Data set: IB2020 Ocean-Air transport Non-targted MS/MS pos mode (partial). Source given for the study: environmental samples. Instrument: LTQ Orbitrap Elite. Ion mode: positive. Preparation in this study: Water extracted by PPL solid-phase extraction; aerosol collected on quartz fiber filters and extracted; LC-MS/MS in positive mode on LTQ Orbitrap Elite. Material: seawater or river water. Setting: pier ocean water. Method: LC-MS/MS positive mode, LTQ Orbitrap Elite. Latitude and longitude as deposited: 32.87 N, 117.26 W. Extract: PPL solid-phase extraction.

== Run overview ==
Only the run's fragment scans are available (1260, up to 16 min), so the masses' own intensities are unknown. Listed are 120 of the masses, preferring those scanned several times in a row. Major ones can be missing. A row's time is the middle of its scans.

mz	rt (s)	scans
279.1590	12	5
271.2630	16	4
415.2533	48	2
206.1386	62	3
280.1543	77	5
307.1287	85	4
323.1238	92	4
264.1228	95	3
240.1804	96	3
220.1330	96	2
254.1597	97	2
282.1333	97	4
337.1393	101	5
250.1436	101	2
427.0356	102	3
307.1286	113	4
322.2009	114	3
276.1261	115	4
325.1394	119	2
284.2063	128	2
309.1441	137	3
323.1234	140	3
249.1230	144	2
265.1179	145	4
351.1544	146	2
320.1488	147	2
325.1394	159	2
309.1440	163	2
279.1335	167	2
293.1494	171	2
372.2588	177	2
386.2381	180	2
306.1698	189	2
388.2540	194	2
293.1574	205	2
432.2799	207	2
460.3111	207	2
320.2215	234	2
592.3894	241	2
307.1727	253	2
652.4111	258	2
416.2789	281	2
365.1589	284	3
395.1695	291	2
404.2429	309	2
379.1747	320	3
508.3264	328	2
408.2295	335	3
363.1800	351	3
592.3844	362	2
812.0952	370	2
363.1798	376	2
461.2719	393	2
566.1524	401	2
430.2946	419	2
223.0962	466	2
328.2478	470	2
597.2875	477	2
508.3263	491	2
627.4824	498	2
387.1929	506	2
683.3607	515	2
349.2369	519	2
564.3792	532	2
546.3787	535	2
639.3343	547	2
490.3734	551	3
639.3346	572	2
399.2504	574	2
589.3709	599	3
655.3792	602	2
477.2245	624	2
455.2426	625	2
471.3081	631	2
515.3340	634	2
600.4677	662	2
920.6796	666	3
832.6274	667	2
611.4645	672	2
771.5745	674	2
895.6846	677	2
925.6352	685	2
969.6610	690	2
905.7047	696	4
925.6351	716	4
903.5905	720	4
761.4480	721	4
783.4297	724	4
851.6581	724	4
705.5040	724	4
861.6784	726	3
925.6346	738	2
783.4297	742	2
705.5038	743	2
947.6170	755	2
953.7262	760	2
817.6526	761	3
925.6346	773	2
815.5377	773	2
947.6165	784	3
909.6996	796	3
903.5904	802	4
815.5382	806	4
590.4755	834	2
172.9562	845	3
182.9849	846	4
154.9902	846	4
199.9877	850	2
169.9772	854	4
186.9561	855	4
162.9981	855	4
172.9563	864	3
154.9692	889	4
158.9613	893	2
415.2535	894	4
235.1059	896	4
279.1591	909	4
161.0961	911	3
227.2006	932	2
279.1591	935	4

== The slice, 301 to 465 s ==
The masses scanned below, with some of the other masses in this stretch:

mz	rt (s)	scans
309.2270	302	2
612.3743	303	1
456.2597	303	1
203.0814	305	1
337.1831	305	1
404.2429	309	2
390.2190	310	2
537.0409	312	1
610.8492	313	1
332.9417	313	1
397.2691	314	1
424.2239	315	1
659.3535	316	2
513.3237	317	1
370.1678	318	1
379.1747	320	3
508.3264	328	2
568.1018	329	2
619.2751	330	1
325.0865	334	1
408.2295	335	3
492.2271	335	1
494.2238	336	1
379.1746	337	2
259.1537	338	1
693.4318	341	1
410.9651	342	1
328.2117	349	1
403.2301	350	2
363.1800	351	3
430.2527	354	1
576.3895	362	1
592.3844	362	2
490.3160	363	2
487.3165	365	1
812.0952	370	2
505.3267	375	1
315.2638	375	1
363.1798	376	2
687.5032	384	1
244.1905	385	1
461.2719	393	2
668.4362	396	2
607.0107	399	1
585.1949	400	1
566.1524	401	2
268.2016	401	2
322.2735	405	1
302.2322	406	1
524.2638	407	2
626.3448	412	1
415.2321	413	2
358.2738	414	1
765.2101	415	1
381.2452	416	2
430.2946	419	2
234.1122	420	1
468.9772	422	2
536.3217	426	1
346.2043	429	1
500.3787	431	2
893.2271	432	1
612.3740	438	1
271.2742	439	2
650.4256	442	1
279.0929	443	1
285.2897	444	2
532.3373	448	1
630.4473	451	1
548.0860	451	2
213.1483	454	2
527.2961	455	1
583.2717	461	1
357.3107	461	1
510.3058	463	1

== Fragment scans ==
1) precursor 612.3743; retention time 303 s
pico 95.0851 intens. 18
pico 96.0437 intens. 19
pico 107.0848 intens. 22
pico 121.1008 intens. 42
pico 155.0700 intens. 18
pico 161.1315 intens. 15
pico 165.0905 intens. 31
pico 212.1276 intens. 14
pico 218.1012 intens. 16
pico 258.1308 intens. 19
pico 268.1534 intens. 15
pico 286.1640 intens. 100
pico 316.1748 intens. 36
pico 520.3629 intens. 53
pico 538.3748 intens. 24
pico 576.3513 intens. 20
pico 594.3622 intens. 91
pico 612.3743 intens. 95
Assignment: Ion formula probably C32H54NO10+. Confidence 0.86.
Annotated peaks: 612.3743 C32H54NO10+ precursor | 594.3622 C32H52NO9+ (loss of H2O) | 576.3513 C32H50NO8+ (loss of 2 H2O) | 316.1748 C15H26NO6+ | 286.1640 C14H24NO5+ | 268.1534 C14H22NO4+ | 218.1012 C9H16NO5+ | 212.1276 C11H18NO3+ | 165.0905 C10H13O2+ | 161.1315 C12H17+ | 155.0700 C8H11O3+ | 121.1008 C9H13+ | 107.0848 C8H11+ | 96.0437 C5H6NO+ | 95.0851 C7H11+

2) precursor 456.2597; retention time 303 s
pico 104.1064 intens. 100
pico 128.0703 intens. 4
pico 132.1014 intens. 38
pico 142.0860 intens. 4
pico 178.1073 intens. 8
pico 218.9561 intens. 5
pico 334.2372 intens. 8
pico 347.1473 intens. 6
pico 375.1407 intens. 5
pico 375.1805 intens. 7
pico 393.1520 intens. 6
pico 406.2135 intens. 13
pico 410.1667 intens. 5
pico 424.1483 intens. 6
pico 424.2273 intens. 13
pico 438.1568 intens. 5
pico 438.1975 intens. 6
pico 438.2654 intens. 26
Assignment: By mass alone: 132.1014 C6H14NO2+, 104.1064 C5H14NO+.

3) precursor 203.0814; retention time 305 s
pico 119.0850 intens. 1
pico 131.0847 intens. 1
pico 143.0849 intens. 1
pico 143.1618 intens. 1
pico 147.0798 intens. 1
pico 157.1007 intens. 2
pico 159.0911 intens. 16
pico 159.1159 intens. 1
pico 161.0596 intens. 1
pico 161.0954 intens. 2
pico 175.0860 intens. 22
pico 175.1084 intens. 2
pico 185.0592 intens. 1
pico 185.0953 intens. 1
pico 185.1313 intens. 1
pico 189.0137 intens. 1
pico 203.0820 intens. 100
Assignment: Precursor loses CO to 175.0860, CO2 to 159.0911. Formula candidates: C11H11N2O2+, score 0.87. Under C11H11N2O2+: assigned product ions: 175.0860 C10H11N2O+, 159.0911 C10H11N2+.

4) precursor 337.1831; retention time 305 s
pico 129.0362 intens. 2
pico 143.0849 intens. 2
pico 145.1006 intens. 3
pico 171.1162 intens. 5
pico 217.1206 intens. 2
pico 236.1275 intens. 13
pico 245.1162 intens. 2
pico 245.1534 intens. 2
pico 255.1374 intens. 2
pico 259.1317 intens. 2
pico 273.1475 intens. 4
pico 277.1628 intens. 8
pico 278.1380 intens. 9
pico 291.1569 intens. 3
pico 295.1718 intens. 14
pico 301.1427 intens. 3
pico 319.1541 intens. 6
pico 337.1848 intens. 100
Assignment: Reads as calcium adduct ion (CaC13H33N2O3S+). Confidence 0.52.

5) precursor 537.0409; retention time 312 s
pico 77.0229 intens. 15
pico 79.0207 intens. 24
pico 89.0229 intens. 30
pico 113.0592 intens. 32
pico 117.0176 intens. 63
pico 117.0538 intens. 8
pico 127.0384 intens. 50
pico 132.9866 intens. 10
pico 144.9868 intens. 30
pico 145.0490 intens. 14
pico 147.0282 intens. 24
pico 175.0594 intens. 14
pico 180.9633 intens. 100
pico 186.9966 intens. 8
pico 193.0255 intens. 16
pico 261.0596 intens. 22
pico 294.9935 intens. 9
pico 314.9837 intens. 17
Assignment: By mass alone: 147.0282 C5H7O5+, 145.0490 C6H9O4+, 127.0384 C6H7O3+, 117.0538 C5H9O3+, 117.0176 C4H5O4+, 113.0592 C6H9O2+, 89.0229 C3H5O3+, 77.0229 C2H5O3+.

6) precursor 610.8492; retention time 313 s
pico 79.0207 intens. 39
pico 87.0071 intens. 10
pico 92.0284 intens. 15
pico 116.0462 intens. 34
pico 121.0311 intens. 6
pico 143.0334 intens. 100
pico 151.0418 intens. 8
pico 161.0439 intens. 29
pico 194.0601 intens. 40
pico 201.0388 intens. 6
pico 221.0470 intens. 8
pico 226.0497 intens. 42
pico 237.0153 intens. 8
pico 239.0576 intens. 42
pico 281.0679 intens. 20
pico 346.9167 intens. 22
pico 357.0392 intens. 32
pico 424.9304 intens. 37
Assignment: By mass alone: 161.0439 C6H9O5+, 143.0334 C6H7O4+, 87.0071 C3H3O3+.

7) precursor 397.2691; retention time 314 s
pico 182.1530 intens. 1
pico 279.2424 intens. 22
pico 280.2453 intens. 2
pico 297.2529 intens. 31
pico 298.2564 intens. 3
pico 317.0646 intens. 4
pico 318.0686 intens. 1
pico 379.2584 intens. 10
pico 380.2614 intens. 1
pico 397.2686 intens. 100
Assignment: Ion formula probably C21H37N2O5+. Confidence 0.57.
Annotated peaks: 397.2686 C21H37N2O5+ precursor | 379.2584 C21H35N2O4+ (loss of H2O) | 297.2529 C17H33N2O2+ (loss of C4H4O3) | 279.2424 C17H31N2O+ (loss of C4H6O4)

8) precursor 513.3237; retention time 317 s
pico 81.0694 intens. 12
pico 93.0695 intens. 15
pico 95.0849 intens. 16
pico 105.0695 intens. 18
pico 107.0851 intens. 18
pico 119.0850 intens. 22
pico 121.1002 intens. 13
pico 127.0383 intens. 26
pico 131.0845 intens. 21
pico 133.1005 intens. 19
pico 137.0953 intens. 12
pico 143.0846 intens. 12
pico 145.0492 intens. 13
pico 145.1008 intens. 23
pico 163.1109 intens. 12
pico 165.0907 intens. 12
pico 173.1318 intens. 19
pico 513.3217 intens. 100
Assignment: By mass alone: 173.1318 C13H17+, 163.1109 C11H15O+, 145.1008 C11H13+, 145.0492 C6H9O4+, 143.0846 C11H11+, 137.0953 C9H13O+, 133.1005 C10H13+, 131.0845 C10H11+, 127.0383 C6H7O3+, 121.1002 C9H13+, 119.0850 C9H11+, 107.0851 C8H11+, 105.0695 C8H9+, 95.0849 C7H11+, 93.0695 C7H9+, 81.0694 C6H9+. Formula candidates: C28H49O6S+, score 0.45.

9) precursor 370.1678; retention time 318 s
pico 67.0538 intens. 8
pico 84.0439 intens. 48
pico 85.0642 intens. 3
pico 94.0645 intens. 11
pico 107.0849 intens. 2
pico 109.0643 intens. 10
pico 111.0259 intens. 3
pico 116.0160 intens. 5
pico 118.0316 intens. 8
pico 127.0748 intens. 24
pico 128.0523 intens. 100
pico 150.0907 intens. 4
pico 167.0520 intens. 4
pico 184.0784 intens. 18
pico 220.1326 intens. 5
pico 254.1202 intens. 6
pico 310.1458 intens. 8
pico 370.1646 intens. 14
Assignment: Likely formula C18H27NO5S ([M+H]+, ion C18H28NO5S+). Confidence 0.84.
Annotated peaks: 370.1646 C18H28NO5S+ precursor | 310.1458 C16H24NO3S+ (loss of C2H4O2) | 254.1202 C13H20NO2S+ (loss of C5H8O3) | 220.1326 C13H18NO2+ (loss of C5H10O3S) | 184.0784 C9H14NOS+ (loss of C9H14O4) | 167.0520 C9H11OS+ | 150.0907 C9H12NO+ | 128.0523 C6H10NS+ | 127.0748 C7H11O2+ | 118.0316 C4H8NOS+ | 116.0160 C4H6NOS+ | 109.0643 C7H9O+ | 94.0645 C6H8N+ | 84.0439 C4H6NO+ | 67.0538 C5H7+

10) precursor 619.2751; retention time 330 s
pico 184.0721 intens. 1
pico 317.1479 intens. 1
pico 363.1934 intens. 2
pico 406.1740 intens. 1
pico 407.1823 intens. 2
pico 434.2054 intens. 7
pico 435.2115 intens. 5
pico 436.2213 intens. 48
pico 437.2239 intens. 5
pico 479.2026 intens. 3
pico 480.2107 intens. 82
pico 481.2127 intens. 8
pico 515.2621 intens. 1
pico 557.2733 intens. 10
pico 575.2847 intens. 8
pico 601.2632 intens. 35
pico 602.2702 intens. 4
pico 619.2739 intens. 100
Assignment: Likely formula C33H38N4O8 ([M+H]+, ion C33H39N4O8+). Confidence 0.93. Likely class: Tetrapyrroles and derivatives.
Annotated peaks: 619.2739 C33H39N4O8+ precursor | 601.2632 C33H37N4O7+ (loss of H2O) | 575.2847 C32H39N4O6+ (loss of CO2) | 557.2733 C32H37N4O5+ (loss of CH2O3) | 480.2107 C26H30N3O6+ (loss of C7H9NO2) | 436.2213 C25H30N3O4+ (loss of C8H9NO4) | 435.2115 C22H31N2O7+ (loss of C11H8N2O) | 434.2054 C25H28N3O4+ (loss of C8H11NO4)

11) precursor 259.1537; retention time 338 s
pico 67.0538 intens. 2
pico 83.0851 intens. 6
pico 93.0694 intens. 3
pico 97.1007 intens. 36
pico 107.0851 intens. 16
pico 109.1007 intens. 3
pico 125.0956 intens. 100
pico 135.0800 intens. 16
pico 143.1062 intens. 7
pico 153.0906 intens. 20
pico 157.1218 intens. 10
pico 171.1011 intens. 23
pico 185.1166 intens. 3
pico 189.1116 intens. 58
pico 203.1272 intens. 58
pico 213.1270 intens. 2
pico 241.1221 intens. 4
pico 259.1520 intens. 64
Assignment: Likely formula C13H22O5 ([M+H]+, ion C13H23O5+). Confidence 0.70.
Annotated peaks: 259.1520 C13H23O5+ precursor | 203.1272 C10H19O4+ (loss of C3H4O) | 189.1116 C9H17O4+ (loss of C4H6O) | 171.1011 C9H15O3+ (loss of C4H8O2) | 157.1218 C9H17O2+ (loss of C4H6O3) | 153.0906 C9H13O2+ (loss of C4H10O3) | 143.1062 C8H15O2+ (loss of C5H8O3) | 135.0800 C9H11O+ | 125.0956 C8H13O+ (loss of C5H10O4) | 107.0851 C8H11+ (loss of C5H12O5) | 97.1007 C7H13+ (loss of C6H10O5) | 83.0851 C6H11+ (loss of C7H12O5)

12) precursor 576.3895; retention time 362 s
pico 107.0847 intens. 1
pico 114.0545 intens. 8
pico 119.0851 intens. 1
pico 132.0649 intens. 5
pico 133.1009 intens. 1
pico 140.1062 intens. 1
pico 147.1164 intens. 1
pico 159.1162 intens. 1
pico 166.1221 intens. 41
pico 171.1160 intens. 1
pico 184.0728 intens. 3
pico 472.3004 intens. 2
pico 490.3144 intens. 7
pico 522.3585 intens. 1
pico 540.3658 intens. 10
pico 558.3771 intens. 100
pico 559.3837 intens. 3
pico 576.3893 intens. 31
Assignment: Ion formula probably C33H54NO7+. Confidence 0.76.
Annotated peaks: 576.3893 C33H54NO7+ precursor | 558.3771 C33H52NO6+ (loss of H2O) | 540.3658 C33H50NO5+ (loss of 2 H2O) | 490.3144 C28H44NO6+ (loss of C5H10O) | 166.1221 C10H16NO+ | 132.0649 C5H10NO3+ | 114.0545 C5H8NO2+

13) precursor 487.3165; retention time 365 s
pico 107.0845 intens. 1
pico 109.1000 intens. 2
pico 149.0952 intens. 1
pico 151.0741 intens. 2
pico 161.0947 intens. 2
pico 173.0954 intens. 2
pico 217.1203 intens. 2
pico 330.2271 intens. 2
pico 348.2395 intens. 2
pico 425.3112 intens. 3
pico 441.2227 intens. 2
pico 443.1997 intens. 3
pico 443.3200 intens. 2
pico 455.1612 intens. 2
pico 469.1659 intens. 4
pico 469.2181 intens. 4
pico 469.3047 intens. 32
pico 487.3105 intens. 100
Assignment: Precursor loses H2O to 469.3047. Formula candidates: C28H43N2O5+, score 0.82. If right, neutral C28H42N2O5, [M+H]+. Under C28H43N2O5+: fragments: 469.3047 C28H41N2O4+, 217.1203 C14H17O2+, 173.0954 C12H13O+, 161.0947 C11H13O+, 151.0741 C9H11O2+, 149.0952 C10H13O+, 109.1000 C8H13+, 107.0845 C8H11+.

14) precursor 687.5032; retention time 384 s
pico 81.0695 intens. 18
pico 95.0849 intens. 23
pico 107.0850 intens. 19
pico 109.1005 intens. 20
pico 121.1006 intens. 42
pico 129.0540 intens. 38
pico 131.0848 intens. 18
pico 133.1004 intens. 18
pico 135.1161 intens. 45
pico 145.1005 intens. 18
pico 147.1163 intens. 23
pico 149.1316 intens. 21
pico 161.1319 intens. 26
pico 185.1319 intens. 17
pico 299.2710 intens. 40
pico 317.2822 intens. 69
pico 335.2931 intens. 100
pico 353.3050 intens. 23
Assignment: Formula candidates: C38H71O10+, score 0.87. If right, neutral C38H70O10, [M+H]+. Under C38H71O10+: assigned ions: 335.2931 C22H39O2+, 317.2822 C22H37O+, 299.2710 C22H35+, 185.1319 C14H17+, 161.1319 C12H17+, 149.1316 C11H17+, 147.1163 C11H15+, 145.1005 C11H13+, 135.1161 C10H15+, 133.1004 C10H13+, 131.0848 C10H11+, 129.0540 C6H9O3+, 121.1006 C9H13+, 109.1005 C8H13+, 107.0850 C8H11+, 95.0849 C7H11+, 81.0695 C6H9+.

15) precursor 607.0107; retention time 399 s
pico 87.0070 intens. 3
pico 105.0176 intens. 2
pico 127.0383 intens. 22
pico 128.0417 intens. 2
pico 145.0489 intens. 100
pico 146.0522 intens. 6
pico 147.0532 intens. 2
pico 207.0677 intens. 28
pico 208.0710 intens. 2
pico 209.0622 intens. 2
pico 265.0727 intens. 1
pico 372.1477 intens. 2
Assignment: By mass alone: 145.0489 C6H9O4+, 127.0383 C6H7O3+.

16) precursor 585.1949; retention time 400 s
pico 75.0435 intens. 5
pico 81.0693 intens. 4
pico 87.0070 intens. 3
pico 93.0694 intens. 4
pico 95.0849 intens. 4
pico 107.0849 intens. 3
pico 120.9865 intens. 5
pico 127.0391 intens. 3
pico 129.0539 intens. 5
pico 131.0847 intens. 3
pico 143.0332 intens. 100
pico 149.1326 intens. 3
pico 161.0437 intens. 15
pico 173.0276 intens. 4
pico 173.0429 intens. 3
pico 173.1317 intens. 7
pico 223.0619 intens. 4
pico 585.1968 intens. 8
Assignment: By mass alone: 173.1317 C13H17+, 161.0437 C6H9O5+, 143.0332 C6H7O4+, 129.0539 C6H9O3+.

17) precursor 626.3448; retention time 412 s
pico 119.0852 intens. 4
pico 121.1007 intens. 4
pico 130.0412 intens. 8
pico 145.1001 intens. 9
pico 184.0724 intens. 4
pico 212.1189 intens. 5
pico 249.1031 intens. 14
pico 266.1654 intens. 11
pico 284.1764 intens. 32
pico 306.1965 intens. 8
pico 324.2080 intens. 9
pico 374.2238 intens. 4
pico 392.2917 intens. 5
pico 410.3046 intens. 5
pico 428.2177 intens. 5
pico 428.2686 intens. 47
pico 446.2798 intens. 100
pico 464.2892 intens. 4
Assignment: Precursor loses C6H12O6 to 446.2798. Formula candidates: C32H53NO9P+, score 0.59. Under C32H53NO9P+: assigned ions: 446.2798 C26H41NO3P+, 428.2177 C21H35NO6P+, 410.3046 C27H40NO2+, 392.2917 C27H38NO+, 145.1001 C11H13+.

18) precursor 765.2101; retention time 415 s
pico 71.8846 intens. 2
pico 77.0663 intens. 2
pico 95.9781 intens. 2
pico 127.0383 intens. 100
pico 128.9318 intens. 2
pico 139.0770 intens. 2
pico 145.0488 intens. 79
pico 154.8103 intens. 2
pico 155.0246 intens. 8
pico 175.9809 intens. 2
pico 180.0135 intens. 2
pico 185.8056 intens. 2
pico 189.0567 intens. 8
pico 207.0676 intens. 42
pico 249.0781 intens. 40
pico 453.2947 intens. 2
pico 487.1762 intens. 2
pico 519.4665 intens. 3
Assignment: By mass alone: 145.0488 C6H9O4+, 127.0383 C6H7O3+.

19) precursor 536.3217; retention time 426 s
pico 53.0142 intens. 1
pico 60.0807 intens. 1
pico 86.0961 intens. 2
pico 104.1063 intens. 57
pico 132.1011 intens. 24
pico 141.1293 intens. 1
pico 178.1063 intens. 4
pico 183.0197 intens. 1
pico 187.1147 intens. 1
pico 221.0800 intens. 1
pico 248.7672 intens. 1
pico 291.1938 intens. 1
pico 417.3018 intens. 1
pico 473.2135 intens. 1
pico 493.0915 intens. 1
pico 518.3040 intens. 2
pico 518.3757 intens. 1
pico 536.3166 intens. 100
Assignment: By mass alone: 132.1011 C6H14NO2+, 104.1063 C5H14NO+. Formula candidates: C29H46NO8+, score 0.65.

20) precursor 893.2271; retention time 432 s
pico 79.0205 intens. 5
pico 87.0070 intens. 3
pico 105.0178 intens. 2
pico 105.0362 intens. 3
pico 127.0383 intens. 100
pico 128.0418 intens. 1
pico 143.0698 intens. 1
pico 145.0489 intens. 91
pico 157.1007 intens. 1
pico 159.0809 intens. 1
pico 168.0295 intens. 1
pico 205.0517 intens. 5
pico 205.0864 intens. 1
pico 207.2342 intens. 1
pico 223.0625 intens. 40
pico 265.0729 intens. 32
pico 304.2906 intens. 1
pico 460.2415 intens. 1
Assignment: By mass alone: 145.0489 C6H9O4+, 127.0383 C6H7O3+.

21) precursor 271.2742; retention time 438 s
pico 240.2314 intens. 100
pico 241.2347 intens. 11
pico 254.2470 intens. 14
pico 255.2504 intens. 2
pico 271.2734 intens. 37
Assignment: Likely formula C16H34N2O ([M+H]+, ion C16H35N2O+). Confidence 1.00.
Annotated peaks: 271.2734 C16H35N2O+ precursor | 254.2470 C16H32NO+ (loss of NH3) | 240.2314 C15H30NO+ (loss of CH5N)

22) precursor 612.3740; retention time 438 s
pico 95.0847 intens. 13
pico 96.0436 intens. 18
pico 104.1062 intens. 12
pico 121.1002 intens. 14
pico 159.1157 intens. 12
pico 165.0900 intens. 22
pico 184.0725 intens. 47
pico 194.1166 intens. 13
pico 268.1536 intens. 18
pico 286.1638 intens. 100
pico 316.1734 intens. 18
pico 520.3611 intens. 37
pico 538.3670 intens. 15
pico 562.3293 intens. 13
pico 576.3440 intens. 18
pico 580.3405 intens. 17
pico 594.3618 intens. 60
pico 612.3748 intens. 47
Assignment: The ion is best explained as C32H54NO10+.
Annotated peaks: 612.3748 C32H54NO10+ precursor | 594.3618 C32H52NO9+ (loss of H2O) | 520.3611 C30H50NO6+ (loss of C2H4O4) | 316.1734 C15H26NO6+ | 286.1638 C14H24NO5+ | 268.1536 C14H22NO4+ | 194.1166 C11H16NO2+ | 165.0900 C10H13O2+ | 159.1157 C12H15+ | 121.1002 C9H13+ | 104.1062 C5H14NO+ | 96.0436 C5H6NO+ | 95.0847 C7H11+

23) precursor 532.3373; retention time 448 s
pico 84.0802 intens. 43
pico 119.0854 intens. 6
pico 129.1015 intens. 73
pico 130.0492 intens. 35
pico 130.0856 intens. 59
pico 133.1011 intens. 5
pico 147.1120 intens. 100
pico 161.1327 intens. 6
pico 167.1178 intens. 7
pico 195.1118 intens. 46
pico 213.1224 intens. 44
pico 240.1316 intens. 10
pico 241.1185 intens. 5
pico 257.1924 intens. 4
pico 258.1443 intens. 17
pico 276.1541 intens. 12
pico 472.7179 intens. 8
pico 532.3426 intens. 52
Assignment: By mass alone: 147.1120 C6H15N2O2+, 130.0856 C6H12NO2+, 130.0492 C5H8NO3+, 129.1015 C6H13N2O+, 119.0854 C9H11+, 84.0802 C5H10N+.

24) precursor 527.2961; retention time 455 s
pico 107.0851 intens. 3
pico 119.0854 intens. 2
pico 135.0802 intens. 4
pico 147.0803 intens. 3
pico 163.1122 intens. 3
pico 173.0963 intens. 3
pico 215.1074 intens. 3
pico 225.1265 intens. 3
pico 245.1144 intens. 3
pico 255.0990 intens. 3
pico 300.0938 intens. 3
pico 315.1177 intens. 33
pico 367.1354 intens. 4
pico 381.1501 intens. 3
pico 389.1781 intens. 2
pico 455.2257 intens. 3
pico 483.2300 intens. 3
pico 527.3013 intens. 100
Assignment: By mass alone: 135.0802 C9H11O+, 119.0854 C9H11+, 107.0851 C8H11+.

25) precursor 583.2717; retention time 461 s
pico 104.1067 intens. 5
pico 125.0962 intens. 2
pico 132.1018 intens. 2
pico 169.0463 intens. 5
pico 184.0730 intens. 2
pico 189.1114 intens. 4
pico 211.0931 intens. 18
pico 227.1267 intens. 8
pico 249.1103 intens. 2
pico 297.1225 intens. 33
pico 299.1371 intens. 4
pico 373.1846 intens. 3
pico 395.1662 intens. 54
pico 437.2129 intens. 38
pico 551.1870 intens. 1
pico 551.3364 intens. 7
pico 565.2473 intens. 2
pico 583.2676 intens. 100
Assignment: Ion formula probably C27H44NaO12+. Confidence 0.51.
Annotated peaks: 583.2676 C27H44NaO12+ precursor | 437.2129 C21H34NaO8+ (loss of C6H10O4) | 395.1662 C18H28NaO8+ (loss of C9H16O4) | 373.1846 C18H29O8+ | 227.1267 C12H19O4+ | 211.0931 C9H16NaO4+ | 189.1114 C9H17O4+ | 169.0463 C6H10NaO4+

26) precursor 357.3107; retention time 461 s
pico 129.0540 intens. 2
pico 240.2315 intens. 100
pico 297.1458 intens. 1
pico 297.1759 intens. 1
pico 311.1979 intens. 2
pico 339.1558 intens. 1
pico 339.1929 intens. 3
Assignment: The ion is C20H41N2O3+. Confidence 1.00.
Structure candidates for C20H41N2O3 [M]+, most likely first: CCCCCCCCCCCC(=O)NCCC[N+](C)(C)CC(=O)OC 0.11 | not listed 0.89
Annotated peaks: 240.2315 C15H30NO+ (loss of C5H11NO2)

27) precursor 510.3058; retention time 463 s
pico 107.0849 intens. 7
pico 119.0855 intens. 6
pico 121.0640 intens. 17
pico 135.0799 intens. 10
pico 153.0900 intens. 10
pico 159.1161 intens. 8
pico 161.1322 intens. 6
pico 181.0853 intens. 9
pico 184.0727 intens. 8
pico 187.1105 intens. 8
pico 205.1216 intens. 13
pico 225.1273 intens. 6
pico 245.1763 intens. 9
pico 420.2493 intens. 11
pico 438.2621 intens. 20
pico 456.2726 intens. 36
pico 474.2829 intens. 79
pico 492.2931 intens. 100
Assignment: The ion is C27H44NO8+. Confidence 1.00.
Annotated peaks: 492.2931 C27H42NO7+ (loss of H2O) | 474.2829 C27H40NO6+ (loss of 2 H2O) | 456.2726 C27H38NO5+ (loss of 3 H2O) | 438.2621 C27H36NO4+ | 420.2493 C24H36O6+• | 205.1216 C13H17O2+ | 187.1105 C13H15O+ | 181.0853 C10H13O3+ | 161.1322 C12H17+ | 159.1161 C12H15+ | 153.0900 C9H13O2+ | 135.0799 C9H11O+ | 121.0640 C8H9O+ | 119.0855 C9H11+ | 107.0849 C8H11+

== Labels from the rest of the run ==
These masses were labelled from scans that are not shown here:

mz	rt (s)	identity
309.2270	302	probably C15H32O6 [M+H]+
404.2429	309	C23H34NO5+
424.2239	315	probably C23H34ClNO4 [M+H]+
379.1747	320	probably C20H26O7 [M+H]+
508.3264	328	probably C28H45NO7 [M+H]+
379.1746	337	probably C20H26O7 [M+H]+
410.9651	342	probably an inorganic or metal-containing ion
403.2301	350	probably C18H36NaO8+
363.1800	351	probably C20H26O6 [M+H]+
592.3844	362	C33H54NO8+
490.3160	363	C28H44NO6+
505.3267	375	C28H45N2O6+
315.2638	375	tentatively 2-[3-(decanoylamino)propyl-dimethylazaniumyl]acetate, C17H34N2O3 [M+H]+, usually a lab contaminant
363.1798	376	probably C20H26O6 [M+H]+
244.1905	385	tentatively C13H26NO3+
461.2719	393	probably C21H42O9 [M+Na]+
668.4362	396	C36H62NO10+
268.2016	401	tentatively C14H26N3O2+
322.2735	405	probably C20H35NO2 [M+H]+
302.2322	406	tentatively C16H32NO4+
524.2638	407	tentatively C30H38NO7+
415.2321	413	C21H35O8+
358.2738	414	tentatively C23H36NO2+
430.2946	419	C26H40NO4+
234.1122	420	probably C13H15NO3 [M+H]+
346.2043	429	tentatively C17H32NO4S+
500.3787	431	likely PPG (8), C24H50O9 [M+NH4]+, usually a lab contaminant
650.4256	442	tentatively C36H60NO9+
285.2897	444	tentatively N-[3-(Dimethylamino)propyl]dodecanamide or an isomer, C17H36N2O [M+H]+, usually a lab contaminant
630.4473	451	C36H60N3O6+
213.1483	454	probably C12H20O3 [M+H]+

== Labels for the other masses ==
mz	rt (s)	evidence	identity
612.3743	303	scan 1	tentatively C32H54NO10+
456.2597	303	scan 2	unlabelled
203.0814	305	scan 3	unlabelled
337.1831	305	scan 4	probably a calcium adduct ion
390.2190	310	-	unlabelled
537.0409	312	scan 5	unlabelled
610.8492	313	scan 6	unlabelled
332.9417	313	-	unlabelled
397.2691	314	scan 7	tentatively C21H37N2O5+
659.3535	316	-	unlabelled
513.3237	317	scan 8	unlabelled
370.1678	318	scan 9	probably C18H27NO5S [M+H]+
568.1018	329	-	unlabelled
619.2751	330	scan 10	probably C33H38N4O8 [M+H]+
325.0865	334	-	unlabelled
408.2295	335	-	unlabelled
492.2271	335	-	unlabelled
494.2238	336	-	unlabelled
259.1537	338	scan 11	probably C13H22O5 [M+H]+
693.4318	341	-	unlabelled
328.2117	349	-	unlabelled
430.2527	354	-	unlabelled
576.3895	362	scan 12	tentatively C33H54NO7+
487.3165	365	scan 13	unlabelled
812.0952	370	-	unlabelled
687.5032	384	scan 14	unlabelled
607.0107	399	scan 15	unlabelled
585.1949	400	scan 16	unlabelled
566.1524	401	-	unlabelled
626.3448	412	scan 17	unlabelled
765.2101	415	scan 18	unlabelled
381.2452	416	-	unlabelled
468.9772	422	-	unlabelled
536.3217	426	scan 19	unlabelled
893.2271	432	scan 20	unlabelled
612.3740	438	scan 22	C32H54NO10+
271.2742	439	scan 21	probably C16H34N2O [M+H]+
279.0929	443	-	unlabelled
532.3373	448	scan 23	unlabelled
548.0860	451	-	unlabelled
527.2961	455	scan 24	unlabelled
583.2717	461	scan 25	tentatively C27H44NaO12+
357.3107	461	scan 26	C20H41N2O3+
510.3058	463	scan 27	C27H44NO8+